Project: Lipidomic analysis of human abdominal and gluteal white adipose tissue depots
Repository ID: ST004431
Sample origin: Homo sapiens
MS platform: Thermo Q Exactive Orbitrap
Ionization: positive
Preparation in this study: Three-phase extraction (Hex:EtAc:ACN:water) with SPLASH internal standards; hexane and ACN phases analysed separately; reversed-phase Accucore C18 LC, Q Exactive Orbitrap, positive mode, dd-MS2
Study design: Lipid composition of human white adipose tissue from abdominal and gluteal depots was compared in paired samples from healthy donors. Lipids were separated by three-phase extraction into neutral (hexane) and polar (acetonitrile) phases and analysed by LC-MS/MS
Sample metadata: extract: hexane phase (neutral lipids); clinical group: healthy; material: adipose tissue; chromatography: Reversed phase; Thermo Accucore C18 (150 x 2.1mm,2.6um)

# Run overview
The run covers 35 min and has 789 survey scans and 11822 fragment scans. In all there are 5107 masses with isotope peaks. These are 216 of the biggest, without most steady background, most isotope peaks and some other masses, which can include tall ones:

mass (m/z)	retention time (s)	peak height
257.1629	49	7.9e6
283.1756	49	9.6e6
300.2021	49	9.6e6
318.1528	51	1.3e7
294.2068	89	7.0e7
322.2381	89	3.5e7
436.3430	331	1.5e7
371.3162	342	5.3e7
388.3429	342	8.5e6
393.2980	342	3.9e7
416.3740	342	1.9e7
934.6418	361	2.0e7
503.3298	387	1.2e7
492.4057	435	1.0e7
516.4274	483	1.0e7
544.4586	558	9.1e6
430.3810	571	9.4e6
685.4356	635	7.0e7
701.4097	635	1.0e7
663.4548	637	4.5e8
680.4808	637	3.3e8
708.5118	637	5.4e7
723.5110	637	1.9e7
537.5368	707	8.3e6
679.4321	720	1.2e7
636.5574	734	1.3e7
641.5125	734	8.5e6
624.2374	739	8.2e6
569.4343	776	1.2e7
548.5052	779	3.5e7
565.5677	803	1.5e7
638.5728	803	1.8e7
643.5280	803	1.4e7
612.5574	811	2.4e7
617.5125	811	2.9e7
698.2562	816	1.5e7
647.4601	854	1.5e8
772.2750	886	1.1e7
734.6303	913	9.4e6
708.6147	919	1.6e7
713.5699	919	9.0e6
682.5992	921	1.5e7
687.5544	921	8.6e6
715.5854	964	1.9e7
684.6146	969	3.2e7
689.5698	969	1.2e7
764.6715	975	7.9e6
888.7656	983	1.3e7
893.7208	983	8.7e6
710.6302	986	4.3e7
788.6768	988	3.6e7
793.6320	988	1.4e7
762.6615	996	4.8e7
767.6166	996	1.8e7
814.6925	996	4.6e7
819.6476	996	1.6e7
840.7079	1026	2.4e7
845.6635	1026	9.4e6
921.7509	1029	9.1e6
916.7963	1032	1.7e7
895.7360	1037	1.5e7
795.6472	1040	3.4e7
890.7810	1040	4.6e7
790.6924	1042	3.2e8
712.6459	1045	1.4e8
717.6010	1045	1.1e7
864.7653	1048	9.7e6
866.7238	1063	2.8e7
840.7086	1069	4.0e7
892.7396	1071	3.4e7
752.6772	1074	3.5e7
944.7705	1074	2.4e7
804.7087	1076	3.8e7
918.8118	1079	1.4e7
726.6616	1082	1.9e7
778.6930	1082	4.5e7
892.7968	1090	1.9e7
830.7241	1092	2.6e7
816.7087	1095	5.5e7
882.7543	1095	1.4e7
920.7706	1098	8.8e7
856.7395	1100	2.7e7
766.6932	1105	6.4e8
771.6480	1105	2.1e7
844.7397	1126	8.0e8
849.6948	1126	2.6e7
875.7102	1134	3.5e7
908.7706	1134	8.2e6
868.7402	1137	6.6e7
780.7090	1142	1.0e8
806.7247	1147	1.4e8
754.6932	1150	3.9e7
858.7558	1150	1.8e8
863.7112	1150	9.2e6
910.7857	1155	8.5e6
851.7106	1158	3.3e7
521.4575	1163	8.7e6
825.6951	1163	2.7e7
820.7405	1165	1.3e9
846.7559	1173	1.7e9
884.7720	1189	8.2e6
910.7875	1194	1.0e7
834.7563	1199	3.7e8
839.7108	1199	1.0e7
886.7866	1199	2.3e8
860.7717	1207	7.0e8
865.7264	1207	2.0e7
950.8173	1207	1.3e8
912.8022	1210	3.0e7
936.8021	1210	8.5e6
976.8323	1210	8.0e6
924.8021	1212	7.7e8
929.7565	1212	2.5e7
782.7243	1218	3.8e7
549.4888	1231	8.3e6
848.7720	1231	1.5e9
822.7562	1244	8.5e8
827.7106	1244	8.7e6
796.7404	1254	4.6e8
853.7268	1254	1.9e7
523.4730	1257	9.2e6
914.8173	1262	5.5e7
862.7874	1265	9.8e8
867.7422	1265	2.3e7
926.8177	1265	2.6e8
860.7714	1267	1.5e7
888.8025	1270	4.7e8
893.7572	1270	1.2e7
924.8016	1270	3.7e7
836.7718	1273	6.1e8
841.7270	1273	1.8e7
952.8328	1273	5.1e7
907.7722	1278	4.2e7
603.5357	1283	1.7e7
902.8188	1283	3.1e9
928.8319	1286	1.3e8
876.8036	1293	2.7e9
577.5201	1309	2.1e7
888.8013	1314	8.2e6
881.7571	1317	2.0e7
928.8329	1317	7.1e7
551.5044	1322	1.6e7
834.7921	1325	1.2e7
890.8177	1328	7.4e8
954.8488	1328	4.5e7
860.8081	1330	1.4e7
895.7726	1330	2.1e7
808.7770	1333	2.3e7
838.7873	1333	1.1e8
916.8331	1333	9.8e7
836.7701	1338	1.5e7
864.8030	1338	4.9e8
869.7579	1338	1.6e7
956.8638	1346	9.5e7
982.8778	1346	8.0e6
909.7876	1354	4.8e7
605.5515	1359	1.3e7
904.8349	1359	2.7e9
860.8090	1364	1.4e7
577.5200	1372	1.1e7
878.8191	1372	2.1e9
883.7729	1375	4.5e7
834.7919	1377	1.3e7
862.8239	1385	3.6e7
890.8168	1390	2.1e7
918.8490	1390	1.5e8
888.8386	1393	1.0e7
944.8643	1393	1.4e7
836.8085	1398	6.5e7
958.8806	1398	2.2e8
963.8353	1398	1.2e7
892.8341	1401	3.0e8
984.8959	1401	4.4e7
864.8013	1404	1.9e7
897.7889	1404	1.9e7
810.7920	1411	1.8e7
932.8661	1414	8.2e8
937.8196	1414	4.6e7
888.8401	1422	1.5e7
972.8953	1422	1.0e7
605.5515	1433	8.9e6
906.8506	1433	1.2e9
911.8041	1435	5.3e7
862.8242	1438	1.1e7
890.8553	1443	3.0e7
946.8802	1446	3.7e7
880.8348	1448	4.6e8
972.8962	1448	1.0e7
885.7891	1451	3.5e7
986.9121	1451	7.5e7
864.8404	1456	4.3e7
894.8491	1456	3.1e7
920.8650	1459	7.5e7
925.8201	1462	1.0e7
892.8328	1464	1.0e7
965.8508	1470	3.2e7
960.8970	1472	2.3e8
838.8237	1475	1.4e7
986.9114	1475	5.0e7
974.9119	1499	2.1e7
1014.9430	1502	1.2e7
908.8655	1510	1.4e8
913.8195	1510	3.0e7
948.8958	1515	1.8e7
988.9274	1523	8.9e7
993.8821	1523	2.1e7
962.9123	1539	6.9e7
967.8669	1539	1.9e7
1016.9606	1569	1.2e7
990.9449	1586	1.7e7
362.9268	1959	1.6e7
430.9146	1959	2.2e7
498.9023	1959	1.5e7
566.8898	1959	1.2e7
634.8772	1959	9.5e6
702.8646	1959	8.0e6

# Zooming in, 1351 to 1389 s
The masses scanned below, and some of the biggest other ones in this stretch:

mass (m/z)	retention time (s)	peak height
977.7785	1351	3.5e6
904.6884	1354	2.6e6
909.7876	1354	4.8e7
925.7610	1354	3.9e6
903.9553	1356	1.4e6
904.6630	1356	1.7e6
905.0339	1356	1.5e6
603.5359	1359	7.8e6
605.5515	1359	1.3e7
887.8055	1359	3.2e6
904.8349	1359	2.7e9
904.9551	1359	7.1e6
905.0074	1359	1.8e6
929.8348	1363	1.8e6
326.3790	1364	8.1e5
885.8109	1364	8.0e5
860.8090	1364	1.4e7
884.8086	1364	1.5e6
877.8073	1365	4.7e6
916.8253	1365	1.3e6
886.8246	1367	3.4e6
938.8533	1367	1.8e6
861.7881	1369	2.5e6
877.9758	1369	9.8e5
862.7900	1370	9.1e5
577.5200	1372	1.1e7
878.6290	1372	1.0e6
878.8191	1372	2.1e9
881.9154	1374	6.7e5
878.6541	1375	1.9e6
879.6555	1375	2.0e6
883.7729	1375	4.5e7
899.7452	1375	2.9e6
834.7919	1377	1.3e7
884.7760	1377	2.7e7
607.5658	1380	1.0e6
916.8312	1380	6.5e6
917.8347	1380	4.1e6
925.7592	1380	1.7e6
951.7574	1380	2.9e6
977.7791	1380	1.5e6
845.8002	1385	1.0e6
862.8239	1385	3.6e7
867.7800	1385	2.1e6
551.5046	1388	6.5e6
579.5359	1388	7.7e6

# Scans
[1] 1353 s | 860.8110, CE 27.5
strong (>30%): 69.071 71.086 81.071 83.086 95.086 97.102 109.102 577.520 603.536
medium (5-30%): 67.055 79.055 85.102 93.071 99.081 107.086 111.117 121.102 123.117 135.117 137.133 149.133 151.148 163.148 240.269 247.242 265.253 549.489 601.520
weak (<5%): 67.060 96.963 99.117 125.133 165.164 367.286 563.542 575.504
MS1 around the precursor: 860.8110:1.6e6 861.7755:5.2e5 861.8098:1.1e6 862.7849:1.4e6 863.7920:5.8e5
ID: Likely formula C55H102O5 ([M+NH4]+, ion C55H106NO5+). Confidence 0.81.
Annotated peaks:
- 603.536 C39H71O4+
- 577.520 C37H69O4+
- 575.504 C37H67O4+
- 549.489 C35H65O4+
- 367.286 C22H39O4+
- 265.253 C18H33O+
- 247.242 C18H31+
- 240.269 C16H34N+
- 165.164 C12H21+
- 163.148 C12H19+
- 151.148 C11H19+
- 111.117 C8H15+
- 109.102 C8H13+
- 107.086 C8H11+
- 99.081 C6H11O+
- 97.102 C7H13+
- 95.086 C7H11+
- 93.071 C7H9+
- 85.102 C6H13+
- 83.086 C6H11+
- 81.071 C6H9+
- 79.055 C6H7+
- 71.086 C5H11+
- 69.071 C5H9+
- 67.055 C5H7+

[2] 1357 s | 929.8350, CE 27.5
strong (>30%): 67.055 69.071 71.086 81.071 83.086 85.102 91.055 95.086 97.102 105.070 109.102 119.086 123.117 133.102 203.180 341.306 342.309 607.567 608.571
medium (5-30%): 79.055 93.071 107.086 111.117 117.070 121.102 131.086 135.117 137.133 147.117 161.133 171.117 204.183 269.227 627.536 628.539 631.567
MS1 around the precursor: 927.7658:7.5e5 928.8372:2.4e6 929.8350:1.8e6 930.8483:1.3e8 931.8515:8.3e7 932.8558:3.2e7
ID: Best ion formula, uncertain: C59H110NO6+.

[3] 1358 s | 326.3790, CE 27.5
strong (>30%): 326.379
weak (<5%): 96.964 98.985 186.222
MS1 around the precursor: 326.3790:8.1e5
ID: Best ion formula, uncertain: C22H48N+.

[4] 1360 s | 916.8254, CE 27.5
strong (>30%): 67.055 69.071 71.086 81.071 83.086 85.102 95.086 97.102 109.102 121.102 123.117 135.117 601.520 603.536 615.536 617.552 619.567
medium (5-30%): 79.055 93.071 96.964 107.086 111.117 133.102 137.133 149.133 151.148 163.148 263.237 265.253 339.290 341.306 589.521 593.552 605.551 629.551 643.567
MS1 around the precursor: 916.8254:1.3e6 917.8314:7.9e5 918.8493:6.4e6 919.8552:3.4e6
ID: Low-mass fragments fit 163.148 C12H19+, 151.148 C11H19+, 133.102 C10H13+, 111.117 C8H15+, 109.102 C8H13+, 107.086 C8H11+, 97.102 C7H13+, 95.086 C7H11+, 93.071 C7H9+, 85.102 C6H13+, 83.086 C6H11+, 81.071 C6H9+, 79.055 C6H7+, 71.086 C5H11+, 69.071 C5H9+, 67.055 C5H7+.

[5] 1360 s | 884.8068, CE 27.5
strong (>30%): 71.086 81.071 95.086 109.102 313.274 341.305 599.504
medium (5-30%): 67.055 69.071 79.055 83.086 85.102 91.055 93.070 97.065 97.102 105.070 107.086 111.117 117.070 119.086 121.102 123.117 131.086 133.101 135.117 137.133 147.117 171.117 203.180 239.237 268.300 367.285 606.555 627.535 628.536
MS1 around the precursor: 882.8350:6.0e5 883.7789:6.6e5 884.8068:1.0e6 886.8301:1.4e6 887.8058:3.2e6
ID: Best ion formula, uncertain: C57H106NO5+. This ion alone may not settle the call. Confidence 0.83.
Annotated peaks:
- 599.504 C39H67O4+
- 341.305 C21H41O3+
- 313.274 C19H37O3+
- 268.300 C18H38N+
- 239.237 C16H31O+
- 203.180 C15H23+
- 171.117 C13H15+
- 147.117 C11H15+
- 133.101 C10H13+
- 131.086 C10H11+
- 119.086 C9H11+
- 117.070 C9H9+
- 111.117 C8H15+
- 109.102 C8H13+
- 107.086 C8H11+
- 105.070 C8H9+
- 97.102 C7H13+
- 97.065 C6H9O+
- 95.086 C7H11+
- 93.070 C7H9+
- 91.055 C7H7+
- 85.102 C6H13+
- 83.086 C6H11+
- 81.071 C6H9+
- 79.055 C6H7+
- 71.086 C5H11+
- 69.071 C5H9+
- 67.055 C5H7+

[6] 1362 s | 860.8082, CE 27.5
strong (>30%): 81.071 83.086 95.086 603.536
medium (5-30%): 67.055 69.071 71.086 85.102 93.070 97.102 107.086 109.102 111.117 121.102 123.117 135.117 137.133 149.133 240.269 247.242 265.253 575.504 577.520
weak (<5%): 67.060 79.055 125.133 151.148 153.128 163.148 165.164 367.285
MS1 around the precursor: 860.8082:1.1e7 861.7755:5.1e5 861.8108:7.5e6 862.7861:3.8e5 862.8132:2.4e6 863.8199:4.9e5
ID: Likely formula C55H102O5 ([M+NH4]+, ion C55H106NO5+). Confidence 0.82.
Annotated peaks:
- 603.536 C39H71O4+
- 577.520 C37H69O4+
- 367.285 C22H39O4+
- 265.253 C18H33O+
- 247.242 C18H31+
- 240.269 C16H34N+
- 165.164 C12H21+
- 163.148 C12H19+
- 151.148 C11H19+
- 111.117 C8H15+
- 109.102 C8H13+
- 107.086 C8H11+
- 97.102 C7H13+
- 95.086 C7H11+
- 93.070 C7H9+
- 85.102 C6H13+
- 83.086 C6H11+
- 81.071 C6H9+
- 71.086 C5H11+
- 69.071 C5H9+
- 67.055 C5H7+

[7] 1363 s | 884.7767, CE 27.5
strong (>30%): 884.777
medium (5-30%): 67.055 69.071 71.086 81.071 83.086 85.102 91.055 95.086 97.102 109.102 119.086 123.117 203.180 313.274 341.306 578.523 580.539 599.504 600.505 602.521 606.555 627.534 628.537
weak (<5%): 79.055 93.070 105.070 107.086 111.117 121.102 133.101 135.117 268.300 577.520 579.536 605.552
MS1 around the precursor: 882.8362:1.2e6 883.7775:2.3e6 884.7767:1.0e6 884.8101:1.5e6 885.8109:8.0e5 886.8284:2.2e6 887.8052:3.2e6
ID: Composition C55H104NaO6+; not identified further. Confidence 0.93. Class: Glycerolipids. The selected precursor is its M+1 isotope peak. The spectrum may be mixed.

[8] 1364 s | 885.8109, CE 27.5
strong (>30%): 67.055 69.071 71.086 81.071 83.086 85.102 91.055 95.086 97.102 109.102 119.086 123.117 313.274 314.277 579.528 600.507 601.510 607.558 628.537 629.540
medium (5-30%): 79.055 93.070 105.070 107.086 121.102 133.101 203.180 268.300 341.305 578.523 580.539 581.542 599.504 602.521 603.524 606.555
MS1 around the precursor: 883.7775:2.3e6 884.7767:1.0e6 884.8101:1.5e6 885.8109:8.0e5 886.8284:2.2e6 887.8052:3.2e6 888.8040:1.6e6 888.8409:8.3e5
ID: Low-mass fragments fit 133.101 C10H13+, 119.086 C9H11+, 109.102 C8H13+, 107.086 C8H11+, 105.070 C8H9+, 97.102 C7H13+, 95.086 C7H11+, 93.070 C7H9+, 91.055 C7H7+, 85.102 C6H13+, 83.086 C6H11+, 81.071 C6H9+, 79.055 C6H7+, 71.086 C5H11+, 69.071 C5H9+, 67.055 C5H7+. Commonly read as 91.055 (benzyl or tropylium), though other structures fit.

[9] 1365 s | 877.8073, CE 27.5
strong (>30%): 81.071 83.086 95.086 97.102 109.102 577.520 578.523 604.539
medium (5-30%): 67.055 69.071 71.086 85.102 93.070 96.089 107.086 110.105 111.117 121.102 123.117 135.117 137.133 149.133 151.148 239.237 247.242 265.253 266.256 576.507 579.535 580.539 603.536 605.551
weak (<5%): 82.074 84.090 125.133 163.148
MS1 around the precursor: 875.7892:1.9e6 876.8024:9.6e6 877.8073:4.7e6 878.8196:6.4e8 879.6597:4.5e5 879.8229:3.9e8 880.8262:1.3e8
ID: Composition C55H106NO6+; not identified further. Confidence 0.98. Class: Glycerolipids. The selected precursor is its M+1 isotope peak.

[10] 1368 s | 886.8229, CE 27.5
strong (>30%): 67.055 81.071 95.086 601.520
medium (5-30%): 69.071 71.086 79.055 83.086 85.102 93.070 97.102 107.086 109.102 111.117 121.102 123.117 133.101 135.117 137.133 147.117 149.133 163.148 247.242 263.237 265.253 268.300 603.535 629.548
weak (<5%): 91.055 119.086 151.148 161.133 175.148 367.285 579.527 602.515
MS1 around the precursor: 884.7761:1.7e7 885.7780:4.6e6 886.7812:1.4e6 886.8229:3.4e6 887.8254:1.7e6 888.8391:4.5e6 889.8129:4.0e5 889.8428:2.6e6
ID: Likely formula C57H104O5 ([M+NH4]+, ion C57H108NO5+). Confidence 0.74.
Annotated peaks:
- 601.520 C39H69O4+
- 265.253 C18H33O+
- 263.237 C18H31O+
- 247.242 C18H31+
- 175.148 C13H19+
- 163.148 C12H19+
- 161.133 C12H17+
- 151.148 C11H19+
- 147.117 C11H15+
- 133.101 C10H13+
- 119.086 C9H11+
- 111.117 C8H15+
- 109.102 C8H13+
- 107.086 C8H11+
- 97.102 C7H13+
- 95.086 C7H11+
- 93.070 C7H9+
- 85.102 C6H13+
- 83.086 C6H11+
- 81.071 C6H9+
- 79.055 C6H7+
- 71.086 C5H11+
- 69.071 C5H9+
- 67.055 C5H7+

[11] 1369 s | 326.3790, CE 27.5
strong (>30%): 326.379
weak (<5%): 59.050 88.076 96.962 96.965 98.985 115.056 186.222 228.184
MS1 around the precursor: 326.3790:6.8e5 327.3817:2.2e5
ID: Composition C22H48N+; not identified further. This scan alone may not settle the call.

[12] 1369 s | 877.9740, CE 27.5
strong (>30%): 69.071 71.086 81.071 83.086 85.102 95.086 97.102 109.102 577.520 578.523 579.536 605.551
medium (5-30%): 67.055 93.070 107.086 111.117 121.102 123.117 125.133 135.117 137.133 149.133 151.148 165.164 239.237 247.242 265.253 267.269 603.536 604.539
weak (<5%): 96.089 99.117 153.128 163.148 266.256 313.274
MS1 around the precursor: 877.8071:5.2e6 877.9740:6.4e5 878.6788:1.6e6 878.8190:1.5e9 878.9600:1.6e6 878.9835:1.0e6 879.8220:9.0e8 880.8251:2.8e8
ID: Low-mass fragments fit 165.164 C12H21+, 151.148 C11H19+, 125.133 C9H17+, 111.117 C8H15+, 109.102 C8H13+, 107.086 C8H11+, 97.102 C7H13+, 95.086 C7H11+, 93.070 C7H9+, 85.102 C6H13+, 83.086 C6H11+, 81.071 C6H9+, 71.086 C5H11+, 69.071 C5H9+, 67.055 C5H7+. The spectrum may be mixed.

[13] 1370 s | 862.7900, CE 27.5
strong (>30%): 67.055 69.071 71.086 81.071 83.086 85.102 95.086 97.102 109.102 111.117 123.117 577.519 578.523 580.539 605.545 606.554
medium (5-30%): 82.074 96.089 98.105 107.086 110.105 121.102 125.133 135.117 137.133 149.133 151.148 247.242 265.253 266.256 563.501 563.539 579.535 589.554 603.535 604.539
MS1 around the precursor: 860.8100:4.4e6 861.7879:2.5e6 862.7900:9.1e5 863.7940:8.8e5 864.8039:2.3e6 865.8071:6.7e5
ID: Best ion formula, uncertain: C54H104NO6+.
Annotated peaks:
- 603.535 C39H71O4+
- 265.253 C18H33O+
- 247.242 C18H31+
- 151.148 C11H19+
- 125.133 C9H17+
- 111.117 C8H15+
- 109.102 C8H13+
- 107.086 C8H11+
- 97.102 C7H13+
- 95.086 C7H11+
- 85.102 C6H13+
- 83.086 C6H11+
- 81.071 C6H9+
- 71.086 C5H11+
- 69.071 C5H9+
- 67.055 C5H7+

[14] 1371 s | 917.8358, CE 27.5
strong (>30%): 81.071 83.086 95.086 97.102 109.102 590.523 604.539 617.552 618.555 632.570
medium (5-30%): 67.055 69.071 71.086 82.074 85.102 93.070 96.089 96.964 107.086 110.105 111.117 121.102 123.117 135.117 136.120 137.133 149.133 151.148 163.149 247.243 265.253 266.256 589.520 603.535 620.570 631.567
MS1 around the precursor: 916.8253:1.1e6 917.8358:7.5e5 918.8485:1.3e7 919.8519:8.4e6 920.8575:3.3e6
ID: Composition C58H110NO6+; not identified further. Confidence 0.91. Class: Glycerolipids. The selected precursor is its M+1 isotope peak.

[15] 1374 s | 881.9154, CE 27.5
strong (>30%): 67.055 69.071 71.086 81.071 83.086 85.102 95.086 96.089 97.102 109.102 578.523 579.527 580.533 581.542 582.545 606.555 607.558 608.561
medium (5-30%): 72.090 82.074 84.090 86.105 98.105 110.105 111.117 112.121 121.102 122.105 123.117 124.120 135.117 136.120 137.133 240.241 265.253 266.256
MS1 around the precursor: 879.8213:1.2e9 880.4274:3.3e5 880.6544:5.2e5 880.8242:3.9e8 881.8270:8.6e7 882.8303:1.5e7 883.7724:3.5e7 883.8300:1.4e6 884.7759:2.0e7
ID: Low-mass fragments fit 111.117 C8H15+, 109.102 C8H13+, 97.102 C7H13+, 95.086 C7H11+, 85.102 C6H13+, 83.086 C6H11+, 81.071 C6H9+, 71.086 C5H11+, 69.071 C5H9+, 67.055 C5H7+. The spectrum may be mixed.

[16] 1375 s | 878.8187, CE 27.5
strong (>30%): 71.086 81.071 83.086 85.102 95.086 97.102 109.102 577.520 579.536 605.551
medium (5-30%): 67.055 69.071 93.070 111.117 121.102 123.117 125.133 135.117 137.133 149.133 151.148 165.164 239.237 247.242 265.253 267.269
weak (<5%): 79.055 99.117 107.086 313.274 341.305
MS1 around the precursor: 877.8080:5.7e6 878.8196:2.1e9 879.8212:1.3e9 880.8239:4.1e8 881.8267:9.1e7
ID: Lipid: TG 52:1 (C55H104O6, [M+NH4]+).
Annotated peaks:
- 605.551 C39H73O4+
- 579.536 C37H71O4+
- 577.520 C37H69O4+
- 267.269 C18H35O+
- 265.253 C18H33O+
- 247.242 C18H31+
- 239.237 C16H31O+
- 165.164 C12H21+
- 151.148 C11H19+
- 125.133 C9H17+
- 111.117 C8H15+
- 109.102 C8H13+
- 107.086 C8H11+
- 99.117 C7H15+
- 97.102 C7H13+
- 95.086 C7H11+
- 93.070 C7H9+
- 85.102 C6H13+
- 83.086 C6H11+
- 81.071 C6H9+
- 71.086 C5H11+
- 69.071 C5H9+
- 67.055 C5H7+

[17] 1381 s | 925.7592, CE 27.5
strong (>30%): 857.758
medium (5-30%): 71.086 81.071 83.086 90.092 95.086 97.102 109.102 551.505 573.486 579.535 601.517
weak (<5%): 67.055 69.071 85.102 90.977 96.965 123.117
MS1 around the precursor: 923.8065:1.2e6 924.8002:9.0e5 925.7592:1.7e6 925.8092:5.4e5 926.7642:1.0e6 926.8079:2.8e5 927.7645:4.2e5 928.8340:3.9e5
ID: Low-mass fragments fit 109.102 C8H13+, 97.102 C7H13+, 95.086 C7H11+, 90.092 C4H12NO+, 83.086 C6H11+, 81.071 C6H9+, 71.086 C5H11+.

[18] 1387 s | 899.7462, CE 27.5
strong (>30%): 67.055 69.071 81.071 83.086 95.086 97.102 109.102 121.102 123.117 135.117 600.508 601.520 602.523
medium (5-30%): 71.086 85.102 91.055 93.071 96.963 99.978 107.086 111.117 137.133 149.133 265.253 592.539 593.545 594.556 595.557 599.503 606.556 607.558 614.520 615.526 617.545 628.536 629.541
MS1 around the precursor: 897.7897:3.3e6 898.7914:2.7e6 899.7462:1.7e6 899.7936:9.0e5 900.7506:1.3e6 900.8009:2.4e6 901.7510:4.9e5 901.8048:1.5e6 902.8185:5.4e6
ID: This mass peaks at the same time as that of scan 16, and the two masses fit one molecule, C55H104O6, as [M+NH4]+ there and [M+K]+ here. So this ion is probably C55H104KO6+.
Annotated peaks:
- 601.520 C39H69O4+
- 593.545 C40H74K+
- 592.539 C40H73K+•
- 265.253 C18H33O+
- 111.117 C8H15+
- 109.102 C8H13+
- 107.086 C8H11+
- 97.102 C7H13+
- 95.086 C7H11+
- 93.071 C7H9+
- 91.055 C7H7+
- 85.102 C6H13+
- 83.086 C6H11+
- 81.071 C6H9+
- 71.086 C5H11+
- 69.071 C5H9+
- 67.055 C5H7+

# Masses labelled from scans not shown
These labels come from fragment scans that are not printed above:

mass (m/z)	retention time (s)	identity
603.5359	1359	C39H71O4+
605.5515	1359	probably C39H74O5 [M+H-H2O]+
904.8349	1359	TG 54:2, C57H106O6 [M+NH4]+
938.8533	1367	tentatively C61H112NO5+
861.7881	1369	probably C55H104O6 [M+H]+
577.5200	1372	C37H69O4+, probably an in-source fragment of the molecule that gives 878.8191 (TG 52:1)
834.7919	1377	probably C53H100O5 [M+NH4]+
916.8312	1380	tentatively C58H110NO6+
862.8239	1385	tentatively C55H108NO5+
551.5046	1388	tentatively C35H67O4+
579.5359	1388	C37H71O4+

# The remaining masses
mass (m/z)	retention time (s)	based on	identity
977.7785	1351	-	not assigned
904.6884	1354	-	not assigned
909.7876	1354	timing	probably [M+Na]+ of the molecule that gives 904.8349 (TG 54:2)
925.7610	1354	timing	probably [M+K]+ of the molecule that gives 904.8349 (TG 54:2)
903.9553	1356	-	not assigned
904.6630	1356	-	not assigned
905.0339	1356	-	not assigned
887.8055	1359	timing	probably [M+H]+ of the molecule that gives 904.8349 (TG 54:2)
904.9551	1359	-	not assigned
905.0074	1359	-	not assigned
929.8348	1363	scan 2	perhaps an isotope peak of C59H110NO6+
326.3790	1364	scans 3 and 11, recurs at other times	tentatively C22H48N+ (perhaps background, or a peak's tail)
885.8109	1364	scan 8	not assigned
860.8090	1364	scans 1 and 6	probably C55H102O5 [M+NH4]+
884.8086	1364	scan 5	tentatively C57H106NO5+
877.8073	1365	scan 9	perhaps an isotope peak of C55H106NO6+
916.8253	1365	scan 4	not assigned
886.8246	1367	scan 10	probably C57H104O5 [M+NH4]+
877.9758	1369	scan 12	not assigned
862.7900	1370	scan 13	tentatively C54H104NO6+
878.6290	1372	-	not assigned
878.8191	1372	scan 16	TG 52:1, C55H104O6 [M+NH4]+
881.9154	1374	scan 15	not assigned
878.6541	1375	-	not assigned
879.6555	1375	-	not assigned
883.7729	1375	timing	probably [M+Na]+ of the molecule that gives 878.8191 (TG 52:1)
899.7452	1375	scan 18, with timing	probably [M+K]+ of the molecule that gives 878.8191 (TG 52:1)
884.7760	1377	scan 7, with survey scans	probably an isotope peak of 883.7729
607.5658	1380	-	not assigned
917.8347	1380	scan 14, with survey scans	probably an isotope peak of 916.8312
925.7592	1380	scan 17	not assigned
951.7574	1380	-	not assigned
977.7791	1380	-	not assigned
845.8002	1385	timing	probably [M+H]+ of the molecule that gives 862.8239 (tentatively C55H104O5)
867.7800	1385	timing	probably [M+Na]+ of the molecule that gives 862.8239 (tentatively C55H104O5)

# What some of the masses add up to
- At 1359 s, 4 masses probably come from one molecule, TG 54:2 (C57H106O6): 904.8349 [M+NH4]+, 887.8055 [M+H]+, 909.7876 [M+Na]+ and 925.7610 [M+K]+.
- At 1372 s, 4 masses probably come from one molecule, TG 52:1 (C55H104O6): 878.8191 [M+NH4]+, 883.7729 [M+Na]+, 899.7452 [M+K]+ and 577.5200 fragment.
- At 1385 s, 3 masses probably come from one molecule, C55H104O5: 862.8239 [M+NH4]+, 845.8002 [M+H]+ and 867.7800 [M+Na]+.